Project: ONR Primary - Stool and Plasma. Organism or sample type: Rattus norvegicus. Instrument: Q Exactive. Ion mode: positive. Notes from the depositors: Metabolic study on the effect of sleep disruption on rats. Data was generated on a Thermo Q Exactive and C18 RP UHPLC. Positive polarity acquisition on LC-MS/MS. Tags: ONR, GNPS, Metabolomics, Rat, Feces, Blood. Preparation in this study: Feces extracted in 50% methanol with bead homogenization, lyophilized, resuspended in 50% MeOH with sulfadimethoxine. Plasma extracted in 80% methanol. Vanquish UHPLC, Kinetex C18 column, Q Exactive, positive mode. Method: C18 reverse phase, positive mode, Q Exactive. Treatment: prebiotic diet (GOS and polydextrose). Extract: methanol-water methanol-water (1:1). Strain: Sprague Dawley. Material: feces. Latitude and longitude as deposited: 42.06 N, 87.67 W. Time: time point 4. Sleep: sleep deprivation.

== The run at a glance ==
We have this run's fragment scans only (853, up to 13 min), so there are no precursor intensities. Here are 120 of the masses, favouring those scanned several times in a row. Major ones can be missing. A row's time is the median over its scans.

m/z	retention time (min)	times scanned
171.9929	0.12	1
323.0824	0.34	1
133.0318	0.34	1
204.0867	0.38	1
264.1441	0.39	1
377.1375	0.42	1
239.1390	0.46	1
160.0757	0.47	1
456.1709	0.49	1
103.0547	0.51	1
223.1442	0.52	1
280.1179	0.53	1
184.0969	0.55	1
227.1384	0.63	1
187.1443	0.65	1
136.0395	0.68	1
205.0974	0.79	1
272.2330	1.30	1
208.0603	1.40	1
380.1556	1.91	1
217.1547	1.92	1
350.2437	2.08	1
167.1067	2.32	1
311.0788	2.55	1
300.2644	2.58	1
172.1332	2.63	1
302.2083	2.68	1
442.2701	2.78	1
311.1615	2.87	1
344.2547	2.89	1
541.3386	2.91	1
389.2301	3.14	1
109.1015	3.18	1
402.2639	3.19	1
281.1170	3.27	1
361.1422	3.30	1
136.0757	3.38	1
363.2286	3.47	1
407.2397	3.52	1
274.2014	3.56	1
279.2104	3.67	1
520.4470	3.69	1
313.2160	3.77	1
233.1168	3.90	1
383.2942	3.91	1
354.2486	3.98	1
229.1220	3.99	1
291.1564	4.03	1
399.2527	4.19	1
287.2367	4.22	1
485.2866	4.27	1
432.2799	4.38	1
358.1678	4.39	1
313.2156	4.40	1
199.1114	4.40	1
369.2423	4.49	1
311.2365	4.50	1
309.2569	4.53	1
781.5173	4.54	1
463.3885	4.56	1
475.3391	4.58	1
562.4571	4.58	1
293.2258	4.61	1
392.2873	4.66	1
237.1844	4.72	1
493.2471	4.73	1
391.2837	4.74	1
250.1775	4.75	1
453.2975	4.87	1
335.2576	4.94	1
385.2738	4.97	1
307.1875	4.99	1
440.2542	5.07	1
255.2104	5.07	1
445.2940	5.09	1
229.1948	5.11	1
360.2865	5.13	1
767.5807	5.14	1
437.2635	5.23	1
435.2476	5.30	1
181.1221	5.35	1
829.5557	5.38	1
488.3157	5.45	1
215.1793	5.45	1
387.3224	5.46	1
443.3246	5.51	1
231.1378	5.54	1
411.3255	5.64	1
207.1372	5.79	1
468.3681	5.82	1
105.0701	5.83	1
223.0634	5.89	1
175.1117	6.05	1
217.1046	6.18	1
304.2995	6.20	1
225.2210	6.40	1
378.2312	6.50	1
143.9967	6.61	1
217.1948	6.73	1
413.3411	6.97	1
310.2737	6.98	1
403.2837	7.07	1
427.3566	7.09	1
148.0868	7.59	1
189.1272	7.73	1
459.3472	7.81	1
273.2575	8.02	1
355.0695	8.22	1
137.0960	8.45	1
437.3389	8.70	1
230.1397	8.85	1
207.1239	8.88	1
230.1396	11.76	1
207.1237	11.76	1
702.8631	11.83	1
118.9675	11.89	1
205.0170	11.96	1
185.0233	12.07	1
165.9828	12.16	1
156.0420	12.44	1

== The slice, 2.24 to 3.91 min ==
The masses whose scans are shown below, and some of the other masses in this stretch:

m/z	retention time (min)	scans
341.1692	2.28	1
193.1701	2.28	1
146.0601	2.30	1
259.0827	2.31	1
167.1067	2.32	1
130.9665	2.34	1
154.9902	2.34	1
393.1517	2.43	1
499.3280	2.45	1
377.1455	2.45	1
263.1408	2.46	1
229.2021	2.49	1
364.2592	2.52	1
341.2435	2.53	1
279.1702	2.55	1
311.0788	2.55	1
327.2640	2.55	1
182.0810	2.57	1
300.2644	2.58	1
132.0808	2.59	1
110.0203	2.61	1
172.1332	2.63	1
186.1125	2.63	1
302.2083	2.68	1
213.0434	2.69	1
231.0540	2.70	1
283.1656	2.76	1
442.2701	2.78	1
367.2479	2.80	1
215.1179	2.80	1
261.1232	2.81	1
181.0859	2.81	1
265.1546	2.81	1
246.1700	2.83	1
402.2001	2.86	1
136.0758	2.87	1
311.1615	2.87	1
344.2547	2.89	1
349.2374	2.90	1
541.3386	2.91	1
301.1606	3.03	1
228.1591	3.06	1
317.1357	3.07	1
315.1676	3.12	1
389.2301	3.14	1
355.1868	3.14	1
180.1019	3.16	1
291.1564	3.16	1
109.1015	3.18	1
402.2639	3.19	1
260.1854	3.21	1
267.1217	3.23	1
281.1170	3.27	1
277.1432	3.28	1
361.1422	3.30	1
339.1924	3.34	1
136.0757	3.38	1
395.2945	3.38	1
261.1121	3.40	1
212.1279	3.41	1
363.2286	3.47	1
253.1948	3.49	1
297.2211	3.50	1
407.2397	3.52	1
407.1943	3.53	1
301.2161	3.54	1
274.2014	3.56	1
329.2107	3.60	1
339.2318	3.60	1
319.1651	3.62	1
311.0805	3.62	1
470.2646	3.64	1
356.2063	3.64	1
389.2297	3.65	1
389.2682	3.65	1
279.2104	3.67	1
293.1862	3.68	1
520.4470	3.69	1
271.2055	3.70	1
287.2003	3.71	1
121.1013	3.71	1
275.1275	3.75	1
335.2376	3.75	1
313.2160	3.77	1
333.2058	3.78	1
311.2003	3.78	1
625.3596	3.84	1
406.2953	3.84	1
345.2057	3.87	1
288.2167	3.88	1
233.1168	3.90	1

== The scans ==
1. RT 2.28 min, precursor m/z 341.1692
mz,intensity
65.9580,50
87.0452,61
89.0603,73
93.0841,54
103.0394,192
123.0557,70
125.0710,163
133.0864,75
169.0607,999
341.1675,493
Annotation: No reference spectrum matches. Tentative formulas, best first: C16H25N2O6+, score 0.17. Fragments with one fitting formula: 169.0607 C7H9N2O3+, 133.0864 C6H13O3+, 125.0710 C6H9N2O+, 123.0557 C6H7N2O+, 103.0394 C4H7O3+, 89.0603 C4H9O2+.

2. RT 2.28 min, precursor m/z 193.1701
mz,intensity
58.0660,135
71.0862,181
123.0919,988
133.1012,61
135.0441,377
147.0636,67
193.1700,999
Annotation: Tentative composition C12H21N2+. Confidence 0.88.
Fragment ions:
  58.0660 C3H8N+
  71.0862 C5H11+
  123.0919 C7H11N2+ (loss of C5H10)
  133.1012 C10H13+ (loss of C2H8N2)
  193.1700 precursor

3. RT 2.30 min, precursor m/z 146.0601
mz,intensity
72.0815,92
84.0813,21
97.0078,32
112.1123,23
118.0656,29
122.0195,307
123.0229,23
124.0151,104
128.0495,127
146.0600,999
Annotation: Ion formula C9H8NO+; adduct and structure open.

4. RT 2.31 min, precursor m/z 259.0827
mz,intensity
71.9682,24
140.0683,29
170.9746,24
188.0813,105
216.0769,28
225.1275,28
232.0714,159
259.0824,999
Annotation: Ion C12H11N4O3+, likely [M+H]+ of C12H10N4O3; structure open. Confidence 0.79. Class: Pteridines and derivatives. A better scan would help confirm this.
Candidates for C12H10N4O3 [M+H]+, with the chance of each:
  0.12 11-hydroxylumichrome, Cc1cc2nc3[nH]c(=O)[nH]c(=O)c3nc2cc1CO
  0.03 8-methoxy-7-methyl-1H-benzo[g]pteridine-2,4-dione, COc1cc2nc3[nH]c(=O)[nH]c(=O)c3nc2cc1C
  0.85 not listed
Fragment ions:
  188.0813 C10H10N3O+ (loss of C2HNO2)
  216.0769 C11H10N3O2+ (loss of HNCO)
  232.0714 C11H10N3O3+ (loss of HCN)
  259.0824 precursor

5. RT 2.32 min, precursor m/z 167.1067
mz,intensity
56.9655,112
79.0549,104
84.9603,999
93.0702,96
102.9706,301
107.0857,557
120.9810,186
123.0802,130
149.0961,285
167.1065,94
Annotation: Ion formula C10H15O2+; adduct and structure open. A better scan would help confirm this. Much of the strong signal is not assigned to this ion.

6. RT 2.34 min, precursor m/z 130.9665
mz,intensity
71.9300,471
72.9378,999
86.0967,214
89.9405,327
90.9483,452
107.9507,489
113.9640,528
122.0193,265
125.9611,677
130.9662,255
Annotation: Likely iron adduct ion: FeC2H5NO2+. Confidence 0.97.

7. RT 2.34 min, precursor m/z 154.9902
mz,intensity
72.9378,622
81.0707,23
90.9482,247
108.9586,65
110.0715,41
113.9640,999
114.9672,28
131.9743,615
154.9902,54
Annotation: Reads as inorganic or metal-containing ion. Confidence 0.80.

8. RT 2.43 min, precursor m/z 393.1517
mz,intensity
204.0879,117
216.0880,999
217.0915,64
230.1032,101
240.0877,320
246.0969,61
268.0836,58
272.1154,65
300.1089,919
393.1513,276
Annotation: [M+H]+ of C16H20N6O6; best candidate, uncertain: COC(=O)NC(C(=O)OC)C(O)Cc1c(C)nc2n(C)c3nc[nH]c3c(=O)n12. Confidence 0.67. Class: Carboxylic acids and derivatives.
Candidates for C16H20N6O6 [M+H]+, with the chance of each:
  0.67 COC(=O)NC(C(=O)OC)C(O)Cc1c(C)nc2n(C)c3nc[nH]c3c(=O)n12
  0.03 COC(=O)NC(CC(O)c1c(C)nc2n(C)c3nc[nH]c3c(=O)n12)C(=O)OC (in silico)
  0.30 not listed
Fragment ions:
  246.0969 C10H16NO6+
  268.0836 C13H10N5O2+
  272.1154 C13H14N5O2+
  300.1089 C14H14N5O3+ (loss of C2H7NO3)
  393.1513 precursor

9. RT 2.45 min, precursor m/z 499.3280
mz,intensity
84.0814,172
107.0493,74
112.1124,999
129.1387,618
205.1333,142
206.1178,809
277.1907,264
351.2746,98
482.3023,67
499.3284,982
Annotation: Tentatively O=C(CCc1ccccc1O)NCCCNCCCCNCCCNC(=O)CCc1ccccc1O or a related isomer (C28H42N4O4, [M+H]+). Confidence 0.51. Class: Phenols.
Candidates for C28H42N4O4 [M+H]+, with the chance of each:
  0.17 O=C(CCc1ccccc1O)NCCCNCCCCNCCCNC(=O)CCc1ccccc1O
  0.07 NCCCNCCCCN(CCCNC(=O)CCc1ccc(O)cc1)C(=O)CCc1ccc(O)cc1 (in silico)
  0.04 O=C(CCc1ccc(O)cc1)NCCCNCCCCNCCCNC(=O)CCc1ccc(O)cc1
  0.72 not listed
Fragment ions:
  84.0814 C5H10N+
  107.0493 C7H7O+
  112.1124 C7H14N+
  129.1387 C7H17N2+
  205.1333 C12H17N2O+
  206.1178 C12H16NO2+
  277.1907 C16H25N2O2+
  482.3023 C28H40N3O4+ (loss of NH3)
  499.3284 precursor

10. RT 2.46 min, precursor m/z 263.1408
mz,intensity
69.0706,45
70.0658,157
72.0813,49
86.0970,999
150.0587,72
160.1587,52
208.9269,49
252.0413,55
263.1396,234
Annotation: Ion C11H23N2O3S+, likely [M+H]+ of C11H22N2O3S; structure open. Confidence 0.91. Class: Carboxylic acids and derivatives.
Candidates for C11H22N2O3S [M+H]+, with the chance of each:
  0.17 Leu-met, CSCCC(NC(=O)C(N)CC(C)C)C(=O)O
  0.07 H-Ile-Met-OH, CCC(C)C(N)C(=O)NC(CCSC)C(=O)O
  0.76 not listed
Fragment ions:
  69.0706 C5H9+
  70.0658 C4H8N+
  72.0813 C4H10N+
  86.0970 C5H12N+
  150.0587 C5H12NO2S+

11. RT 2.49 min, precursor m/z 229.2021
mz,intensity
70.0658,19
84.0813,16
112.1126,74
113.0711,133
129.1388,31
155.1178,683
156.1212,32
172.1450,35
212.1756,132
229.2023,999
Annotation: Ion C11H25N4O+, likely [M+H]+ of C11H24N4O; structure open. Confidence 0.92.
Candidates for C11H24N4O [M+H]+, with the chance of each:
  0.15 NCCCNCCCCN1CCCNC1=O (in silico)
  0.03 N-(3-aminopropyl)-N'-(3-isocyanatopropyl)butane-1,4-diamine, NCCCNCCCCNCCCN=C=O
  0.82 not listed
Fragment ions:
  112.1126 C7H14N+
  113.0711 C5H9N2O+
  129.1388 C7H17N2+
  155.1178 C8H15N2O+ (loss of C3H10N2)
  172.1450 C8H18N3O+ (loss of C3H7N)
  212.1756 C11H22N3O+ (loss of NH3)
  229.2023 precursor

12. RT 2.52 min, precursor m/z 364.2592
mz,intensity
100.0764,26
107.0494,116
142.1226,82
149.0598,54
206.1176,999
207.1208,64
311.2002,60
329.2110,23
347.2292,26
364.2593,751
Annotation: Ion C20H34N3O3+, likely [M+H]+ of C20H33N3O3; structure open. Confidence 0.80.
Candidates for C20H33N3O3 [M+H]+, with the chance of each:
  0.17 CCCC(=O)NCCCCNCCCNC(=O)CCc1ccc(O)cc1 (in silico)
  0.83 not listed
Fragment ions:
  107.0494 C7H7O+
  142.1226 C8H16NO+
  149.0598 C9H9O2+
  206.1176 C12H16NO2+
  364.2593 precursor

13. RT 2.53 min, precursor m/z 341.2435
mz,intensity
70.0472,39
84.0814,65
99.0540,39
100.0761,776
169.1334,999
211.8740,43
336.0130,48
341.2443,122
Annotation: Ion formula C18H33N2O4+; adduct and structure open. Confidence 0.96.
Fragment ions:
  84.0814 C5H10N+
  100.0761 C5H10NO+
  169.1334 C9H17N2O+
  341.2443 precursor

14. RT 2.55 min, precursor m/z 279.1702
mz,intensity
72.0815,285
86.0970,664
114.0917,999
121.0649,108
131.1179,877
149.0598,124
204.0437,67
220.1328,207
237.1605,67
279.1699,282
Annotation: Ion C15H23N2O3+, likely [M+H]+ of C15H22N2O3; structure open. Confidence 0.98. Class: Phenols.
Candidates for C15H22N2O3 [M+H]+, with the chance of each:
  0.13 CC(=O)NCCCCNC(=O)CCc1ccccc1O (in silico)
  0.03 CC(=O)NCCCCNC(=O)CCc1ccc(O)cc1 (in silico)
  0.84 not listed
Fragment ions:
  72.0815 C4H10N+
  86.0970 C5H12N+
  114.0917 C6H12NO+
  121.0649 C8H9O+
  131.1179 C6H15N2O+
  149.0598 C9H9O2+
  220.1328 C13H18NO2+ (loss of C2H5NO)
  237.1605 C13H21N2O2+ (loss of C2H2O)
  279.1699 precursor

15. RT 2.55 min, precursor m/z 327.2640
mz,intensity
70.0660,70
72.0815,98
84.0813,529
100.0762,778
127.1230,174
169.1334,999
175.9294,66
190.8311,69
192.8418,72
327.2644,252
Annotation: Ion formula C18H35N2O3+; adduct and structure open. Confidence 0.96.
Fragment ions:
  70.0660 C4H8N+
  72.0815 C4H10N+
  84.0813 C5H10N+
  100.0762 C5H10NO+
  127.1230 C7H15N2+
  169.1334 C9H17N2O+
  327.2644 precursor

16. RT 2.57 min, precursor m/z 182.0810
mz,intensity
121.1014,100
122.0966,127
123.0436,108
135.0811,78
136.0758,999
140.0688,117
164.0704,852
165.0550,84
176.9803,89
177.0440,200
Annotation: Ion C9H12NO3+, likely [M+H]+ of C9H11NO3; structure open. Confidence 0.83.
Candidates for C9H11NO3 [M+H]+, with the chance of each:
  0.13 Tyrosine, NC(Cc1ccc(O)cc1)C(=O)O
  0.87 not listed
Fragment ions:
  123.0436 C7H7O2+ (loss of C2H5NO)
  136.0758 C8H10NO+ (loss of CH2O2)
  164.0704 C9H10NO2+ (loss of H2O)
  165.0550 C9H9O3+ (loss of NH3)

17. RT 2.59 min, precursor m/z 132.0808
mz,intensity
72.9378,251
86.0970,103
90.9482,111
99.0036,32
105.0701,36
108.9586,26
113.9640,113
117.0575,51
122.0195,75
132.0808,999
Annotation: Tentative composition C9H10N+.

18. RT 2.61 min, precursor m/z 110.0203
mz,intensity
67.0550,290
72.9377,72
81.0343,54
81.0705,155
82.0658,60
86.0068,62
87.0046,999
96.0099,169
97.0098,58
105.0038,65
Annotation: Reads as inorganic or metal-containing ion. A better scan would help confirm this. Confidence 0.90.

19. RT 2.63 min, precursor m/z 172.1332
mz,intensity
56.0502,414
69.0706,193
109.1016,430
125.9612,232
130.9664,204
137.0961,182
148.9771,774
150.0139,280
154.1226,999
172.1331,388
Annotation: [M+H]+ of C9H17NO2; best candidate, uncertain: gabapentin, NCC1(CC(=O)O)CCCCC1. Confidence 0.69.
Candidates for C9H17NO2 [M+H]+, with the chance of each:
  0.69 gabapentin, NCC1(CC(=O)O)CCCCC1
  0.31 not listed
Fragment ions:
  56.0502 C3H6N+
  69.0706 C5H9+
  109.1016 C8H13+ (loss of CH5NO2)
  137.0961 C9H13O+ (loss of H2O + NH3)
  154.1226 C9H16NO+ (loss of H2O)
  172.1331 precursor

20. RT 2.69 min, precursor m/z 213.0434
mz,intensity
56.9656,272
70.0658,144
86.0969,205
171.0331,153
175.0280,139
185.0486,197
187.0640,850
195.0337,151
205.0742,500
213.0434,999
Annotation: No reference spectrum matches. No confident formula. Precursor loses H2O to 195.0337, CO to 185.0486, C2H2O to 171.0331. Fragments with one fitting formula: 70.0658 C4H8N+.

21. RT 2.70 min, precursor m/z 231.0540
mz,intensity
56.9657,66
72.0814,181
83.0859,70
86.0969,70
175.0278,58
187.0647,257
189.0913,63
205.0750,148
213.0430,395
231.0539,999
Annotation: Reads as metal adduct ion. A better scan would help confirm this. Confidence 0.93.

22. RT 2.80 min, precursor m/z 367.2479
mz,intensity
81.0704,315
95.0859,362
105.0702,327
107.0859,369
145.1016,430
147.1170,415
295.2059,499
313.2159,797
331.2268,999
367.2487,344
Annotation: Ion C21H35O5+, likely [M+H]+ of C21H34O5; structure open. Confidence 0.96. Class: Steroids and steroid derivatives.
Candidates for C21H34O5 [M+H]+, with the chance of each:
  0.19 Cortolone, CC12CCC(O)CC1CCC1C2C(=O)CC2(C)C1CCC2(O)C(O)CO
  0.03 CC12CC(=O)C3C(CCC4C(O)C(O)CCC43C)C1CCC2C(O)CO (in silico)
  0.78 not listed
Fragment ions:
  81.0704 C6H9+
  95.0859 C7H11+
  105.0702 C8H9+
  107.0859 C8H11+
  145.1016 C11H13+
  147.1170 C11H15+
  295.2059 C21H27O+
  313.2159 C21H29O2+ (loss of 3 H2O)
  331.2268 C21H31O3+ (loss of 2 H2O)
  367.2487 precursor

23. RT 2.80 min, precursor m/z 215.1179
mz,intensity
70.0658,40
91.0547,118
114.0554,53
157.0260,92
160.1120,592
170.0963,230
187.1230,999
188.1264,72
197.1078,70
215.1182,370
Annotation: Ion formula C13H15N2O+; adduct and structure open. Confidence 0.97.
Fragment ions:
  70.0658 C4H8N+
  91.0547 C7H7+
  160.1120 C11H14N+ (loss of C2HNO)
  170.0963 C12H12N+ (loss of CH3NO)
  187.1230 C12H15N2+ (loss of CO)
  197.1078 C13H13N2+ (loss of H2O)
  215.1182 precursor

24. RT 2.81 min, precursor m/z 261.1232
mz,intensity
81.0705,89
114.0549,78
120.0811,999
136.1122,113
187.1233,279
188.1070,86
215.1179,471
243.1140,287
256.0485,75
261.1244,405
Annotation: Ion C14H17N2O3+, likely [M+H]+ of C14H16N2O3; structure open. Confidence 0.94. Class: Carboxylic acids and derivatives.
Candidates for C14H16N2O3 [M+H]+, with the chance of each:
  0.47 cyclo(-L-Phe-D-6-Hyp), O=C1C(Cc2ccccc2)N=C(O)C2(O)CCCN12
  0.17 3S-hydroxylcyclo(S-Pro-S-Phe), O=C1NC(Cc2ccccc2)C(=O)N2C(O)CCC12
  0.09 cyclo(Phe-4-Hyp), O=C1C(Cc2ccccc2)N=C(O)C2CC(O)CN12
  0.27 not listed
Fragment ions:
  81.0705 C6H9+
  114.0549 C5H8NO2+
  120.0811 C8H10N+
  136.1122 C9H14N+
  187.1233 C12H15N2+ (loss of C2H2O3)
  188.1070 C12H14NO+ (loss of C2H3NO2)
  215.1179 C13H15N2O+ (loss of CH2O2)
  243.1140 C14H15N2O2+ (loss of H2O)
  261.1244 precursor

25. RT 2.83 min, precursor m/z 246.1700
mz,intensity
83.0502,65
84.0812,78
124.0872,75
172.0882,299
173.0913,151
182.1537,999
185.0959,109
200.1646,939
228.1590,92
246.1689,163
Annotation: Ion formula C12H24NO4+; adduct and structure open. Confidence 1.00. Class: Carboxylic acids and derivatives.
Fragment ions:
  83.0502 C5H7O+
  84.0812 C5H10N+
  182.1537 C11H20NO+ (loss of CH2O2 + H2O)
  200.1646 C11H22NO2+ (loss of CH2O2)
  228.1590 C12H22NO3+ (loss of H2O)
  246.1689 precursor

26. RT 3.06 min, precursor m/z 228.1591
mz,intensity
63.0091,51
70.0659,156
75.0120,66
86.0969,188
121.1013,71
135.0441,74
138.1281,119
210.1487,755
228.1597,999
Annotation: Ion formula C12H22NO3+; adduct and structure open. Confidence 0.99.
Fragment ions:
  70.0659 C4H8N+
  86.0969 C5H12N+
  121.1013 C9H13+
  138.1281 C9H16N+ (loss of C3H6O3)
  210.1487 C12H20NO2+ (loss of H2O)
  228.1597 precursor

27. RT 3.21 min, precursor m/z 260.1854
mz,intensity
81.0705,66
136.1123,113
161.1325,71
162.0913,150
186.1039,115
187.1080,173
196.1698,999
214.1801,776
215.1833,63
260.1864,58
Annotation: Ion formula C13H26NO4+; adduct and structure open. Confidence 1.00. Class: Carboxylic acids and derivatives.
Fragment ions:
  81.0705 C6H9+
  136.1123 C9H14N+
  161.1325 C12H17+
  162.0913 C10H12NO+
  196.1698 C12H22NO+ (loss of CH2O2 + H2O)
  214.1801 C12H24NO2+ (loss of CH2O2)
  260.1864 precursor

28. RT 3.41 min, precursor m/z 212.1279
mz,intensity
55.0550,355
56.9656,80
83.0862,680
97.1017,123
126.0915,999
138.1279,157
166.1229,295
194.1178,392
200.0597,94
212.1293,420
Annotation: Ion C11H18NO3+, likely [M+H]+ of C11H17NO3; structure open. Confidence 0.84.
Fragment ions:
  55.0550 C4H7+
  83.0862 C6H11+
  97.1017 C7H13+
  126.0915 C7H12NO+ (loss of C4H6O2)
  138.1279 C9H16N+ (loss of C2H2O3)
  166.1229 C10H16NO+ (loss of CH2O2)
  194.1178 C11H16NO2+ (loss of H2O)
  212.1293 precursor

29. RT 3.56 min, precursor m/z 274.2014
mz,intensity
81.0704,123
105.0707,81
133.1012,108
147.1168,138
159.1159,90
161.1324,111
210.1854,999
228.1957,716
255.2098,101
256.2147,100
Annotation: Ion C14H28NO4+, likely [M+H]+ of C14H27NO4; structure open. Confidence 0.95.
Candidates for C14H27NO4 [M+H]+, with the chance of each:
  0.28 2-aminotetradecanedioic acid, NC(CCCCCCCCCCCC(=O)O)C(=O)O
  0.06 O=C(O)CCCCCCCCCCCNCC(=O)O (in silico)
  0.66 not listed
Fragment ions:
  81.0704 C6H9+
  105.0707 C8H9+
  133.1012 C10H13+
  147.1168 C11H15+
  161.1324 C12H17+
  210.1854 C13H24NO+ (loss of CH2O2 + H2O)
  228.1957 C13H26NO2+ (loss of CH2O2)

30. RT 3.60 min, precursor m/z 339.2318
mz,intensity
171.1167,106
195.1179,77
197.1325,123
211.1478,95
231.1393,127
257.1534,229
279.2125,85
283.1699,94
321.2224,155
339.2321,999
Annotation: Ion formula C23H31O2+; adduct and structure open. Confidence 0.95.
Fragment ions:
  171.1167 C13H15+
  195.1179 C15H15+
  197.1325 C15H17+
  211.1478 C16H19+
  231.1393 C15H19O2+
  257.1534 C17H21O2+ (loss of C6H10)
  283.1699 C19H23O2+ (loss of C4H8)
  321.2224 C23H29O+ (loss of H2O)
  339.2321 precursor

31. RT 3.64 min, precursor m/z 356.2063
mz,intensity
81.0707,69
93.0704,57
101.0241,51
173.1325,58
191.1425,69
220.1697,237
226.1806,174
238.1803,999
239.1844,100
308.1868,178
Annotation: Tentative composition C18H30NO6+. Confidence 0.86.
Fragment ions:
  81.0707 C6H9+
  93.0704 C7H9+
  101.0241 C4H5O3+
  173.1325 C13H17+
  191.1425 C13H19O+
  220.1697 C14H22NO+
  226.1806 C13H24NO2+
  238.1803 C14H24NO2+
  308.1868 C17H26NO4+ (loss of CH4O2)

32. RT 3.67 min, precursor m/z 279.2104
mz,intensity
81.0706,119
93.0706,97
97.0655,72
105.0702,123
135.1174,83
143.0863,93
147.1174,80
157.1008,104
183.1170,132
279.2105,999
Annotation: Ion formula C21H27+; adduct and structure open. Confidence 1.00. Class: Steroids and steroid derivatives.
Fragment ions:
  81.0706 C6H9+
  93.0706 C7H9+
  105.0702 C8H9+
  135.1174 C10H15+
  143.0863 C11H11+
  147.1174 C11H15+
  157.1008 C12H13+
  183.1170 C14H15+ (loss of C7H12)
  279.2105 precursor

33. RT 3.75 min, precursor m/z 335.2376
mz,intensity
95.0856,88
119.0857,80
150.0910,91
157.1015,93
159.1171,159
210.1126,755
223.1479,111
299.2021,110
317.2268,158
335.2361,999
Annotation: Tentative composition C24H31O+. A better scan would help confirm this.

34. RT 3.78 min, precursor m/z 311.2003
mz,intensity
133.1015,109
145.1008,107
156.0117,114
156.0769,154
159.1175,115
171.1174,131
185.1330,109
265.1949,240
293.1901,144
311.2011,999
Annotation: Ion formula C21H27O2+; adduct and structure open. Confidence 0.99.
Fragment ions:
  133.1015 C10H13+
  145.1008 C11H13+
  159.1175 C12H15+
  171.1174 C13H15+
  185.1330 C14H17+
  265.1949 C20H25+ (loss of CH2O2)
  293.1901 C21H25O+ (loss of H2O)
  311.2011 precursor

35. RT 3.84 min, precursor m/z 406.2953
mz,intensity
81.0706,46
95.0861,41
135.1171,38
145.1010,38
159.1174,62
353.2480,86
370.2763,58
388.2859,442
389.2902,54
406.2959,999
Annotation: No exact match. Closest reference: a known compound, COC(=O)CCC(C)C1CCC2C3CC(=O)C4CC(O)CCC4(C)C3CCC12C ([M+H]+ 405.2999), shifted by +0.9952 (+N -CH). That gives C24H39NO4 ([M+H]+). The scaffold is a hypothesis.
Fragment ions:
  81.0706 C6H9+
  95.0861 C7H11+
  135.1171 C10H15+
  145.1010 C11H13+
  159.1174 C12H15+
  370.2763 C24H36NO2+ (loss of 2 H2O)
  388.2859 C24H38NO3+ (loss of H2O)
  406.2959 precursor

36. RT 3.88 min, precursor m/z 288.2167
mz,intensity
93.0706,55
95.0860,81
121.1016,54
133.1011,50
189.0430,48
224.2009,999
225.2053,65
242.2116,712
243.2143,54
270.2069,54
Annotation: Ion formula C15H30NO4+; adduct and structure open. Confidence 1.00. Class: Carboxylic acids and derivatives.
Fragment ions:
  93.0706 C7H9+
  95.0860 C7H11+
  121.1016 C9H13+
  133.1011 C10H13+
  224.2009 C14H26NO+ (loss of CH2O2 + H2O)
  242.2116 C14H28NO2+ (loss of CH2O2)
  270.2069 C15H28NO3+ (loss of H2O)

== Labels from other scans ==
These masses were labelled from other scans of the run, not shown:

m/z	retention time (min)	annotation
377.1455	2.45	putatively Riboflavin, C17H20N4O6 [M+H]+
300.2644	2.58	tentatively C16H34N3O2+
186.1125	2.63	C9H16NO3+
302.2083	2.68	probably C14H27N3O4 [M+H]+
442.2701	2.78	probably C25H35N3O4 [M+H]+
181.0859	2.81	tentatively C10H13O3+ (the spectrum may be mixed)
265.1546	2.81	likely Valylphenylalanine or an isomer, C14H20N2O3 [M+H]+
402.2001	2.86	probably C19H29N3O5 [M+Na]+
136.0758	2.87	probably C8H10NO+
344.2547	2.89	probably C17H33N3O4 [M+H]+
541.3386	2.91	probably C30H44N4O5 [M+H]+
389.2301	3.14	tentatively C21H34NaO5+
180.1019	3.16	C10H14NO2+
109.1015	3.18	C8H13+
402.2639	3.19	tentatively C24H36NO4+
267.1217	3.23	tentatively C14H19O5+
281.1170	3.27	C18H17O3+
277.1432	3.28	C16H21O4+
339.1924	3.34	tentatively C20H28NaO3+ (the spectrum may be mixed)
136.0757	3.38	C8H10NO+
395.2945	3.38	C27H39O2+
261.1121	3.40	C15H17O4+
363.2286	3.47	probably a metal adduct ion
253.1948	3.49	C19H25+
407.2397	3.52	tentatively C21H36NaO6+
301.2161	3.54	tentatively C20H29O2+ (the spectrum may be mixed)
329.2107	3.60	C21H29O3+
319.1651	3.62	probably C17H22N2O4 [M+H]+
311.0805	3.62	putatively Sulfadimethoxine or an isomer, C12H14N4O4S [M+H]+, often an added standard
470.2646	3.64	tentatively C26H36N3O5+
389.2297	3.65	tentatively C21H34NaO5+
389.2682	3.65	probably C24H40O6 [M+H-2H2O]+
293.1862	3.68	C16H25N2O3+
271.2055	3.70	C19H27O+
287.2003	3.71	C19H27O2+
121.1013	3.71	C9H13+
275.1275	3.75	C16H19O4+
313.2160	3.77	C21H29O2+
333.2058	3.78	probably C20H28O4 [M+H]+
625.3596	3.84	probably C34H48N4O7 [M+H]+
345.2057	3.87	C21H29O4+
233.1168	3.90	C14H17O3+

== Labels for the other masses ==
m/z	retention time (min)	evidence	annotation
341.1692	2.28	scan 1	unassigned
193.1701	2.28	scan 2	tentatively C12H21N2+
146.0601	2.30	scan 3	probably C9H8NO+
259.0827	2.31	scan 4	probably C12H10N4O3 [M+H]+
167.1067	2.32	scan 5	probably C10H15O2+ (the spectrum may be mixed)
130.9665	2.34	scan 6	probably an iron adduct ion
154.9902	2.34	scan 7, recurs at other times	probably an inorganic or metal-containing ion (perhaps background, or a peak's tail)
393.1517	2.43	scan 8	tentatively COC(=O)NC(C(=O)OC)C(O)Cc1c(C)nc2n(C)c3nc[nH]c3c(=O)n12, C16H20N6O6 [M+H]+
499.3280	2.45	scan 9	tentatively O=C(CCc1ccccc1O)NCCCNCCCCNCCCNC(=O)CCc1ccccc1O or an isomer, C28H42N4O4 [M+H]+
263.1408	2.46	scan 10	probably C11H22N2O3S [M+H]+
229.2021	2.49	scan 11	probably C11H24N4O [M+H]+
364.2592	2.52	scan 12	probably C20H33N3O3 [M+H]+
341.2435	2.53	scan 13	C18H33N2O4+
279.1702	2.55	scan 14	probably C15H22N2O3 [M+H]+
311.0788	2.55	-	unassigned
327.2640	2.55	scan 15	C18H35N2O3+
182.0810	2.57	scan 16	probably C9H11NO3 [M+H]+
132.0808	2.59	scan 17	tentatively C9H10N+
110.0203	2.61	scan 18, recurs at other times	probably an inorganic or metal-containing ion (perhaps background, or a peak's tail)
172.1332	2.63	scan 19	tentatively gabapentin, C9H17NO2 [M+H]+
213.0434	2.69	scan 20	unassigned
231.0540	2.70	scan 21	probably a metal adduct ion
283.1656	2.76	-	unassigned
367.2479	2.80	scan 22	probably C21H34O5 [M+H]+
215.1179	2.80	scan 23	C13H15N2O+
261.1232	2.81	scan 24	probably C14H16N2O3 [M+H]+
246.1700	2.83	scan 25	C12H24NO4+
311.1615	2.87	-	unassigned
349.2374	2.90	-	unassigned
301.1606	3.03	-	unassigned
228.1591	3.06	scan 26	C12H22NO3+
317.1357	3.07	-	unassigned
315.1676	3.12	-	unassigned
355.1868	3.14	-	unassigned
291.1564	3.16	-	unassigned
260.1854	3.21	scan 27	C13H26NO4+
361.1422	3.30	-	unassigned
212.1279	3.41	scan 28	probably C11H17NO3 [M+H]+
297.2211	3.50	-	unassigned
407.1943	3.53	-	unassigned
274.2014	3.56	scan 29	probably C14H27NO4 [M+H]+
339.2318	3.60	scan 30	C23H31O2+
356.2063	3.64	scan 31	tentatively C18H30NO6+
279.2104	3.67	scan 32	C21H27+
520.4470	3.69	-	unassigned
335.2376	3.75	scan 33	tentatively C24H31O+
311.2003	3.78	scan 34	C21H27O2+
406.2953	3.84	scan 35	probably C24H39NO4 [M+H]+
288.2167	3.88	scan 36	C15H30NO4+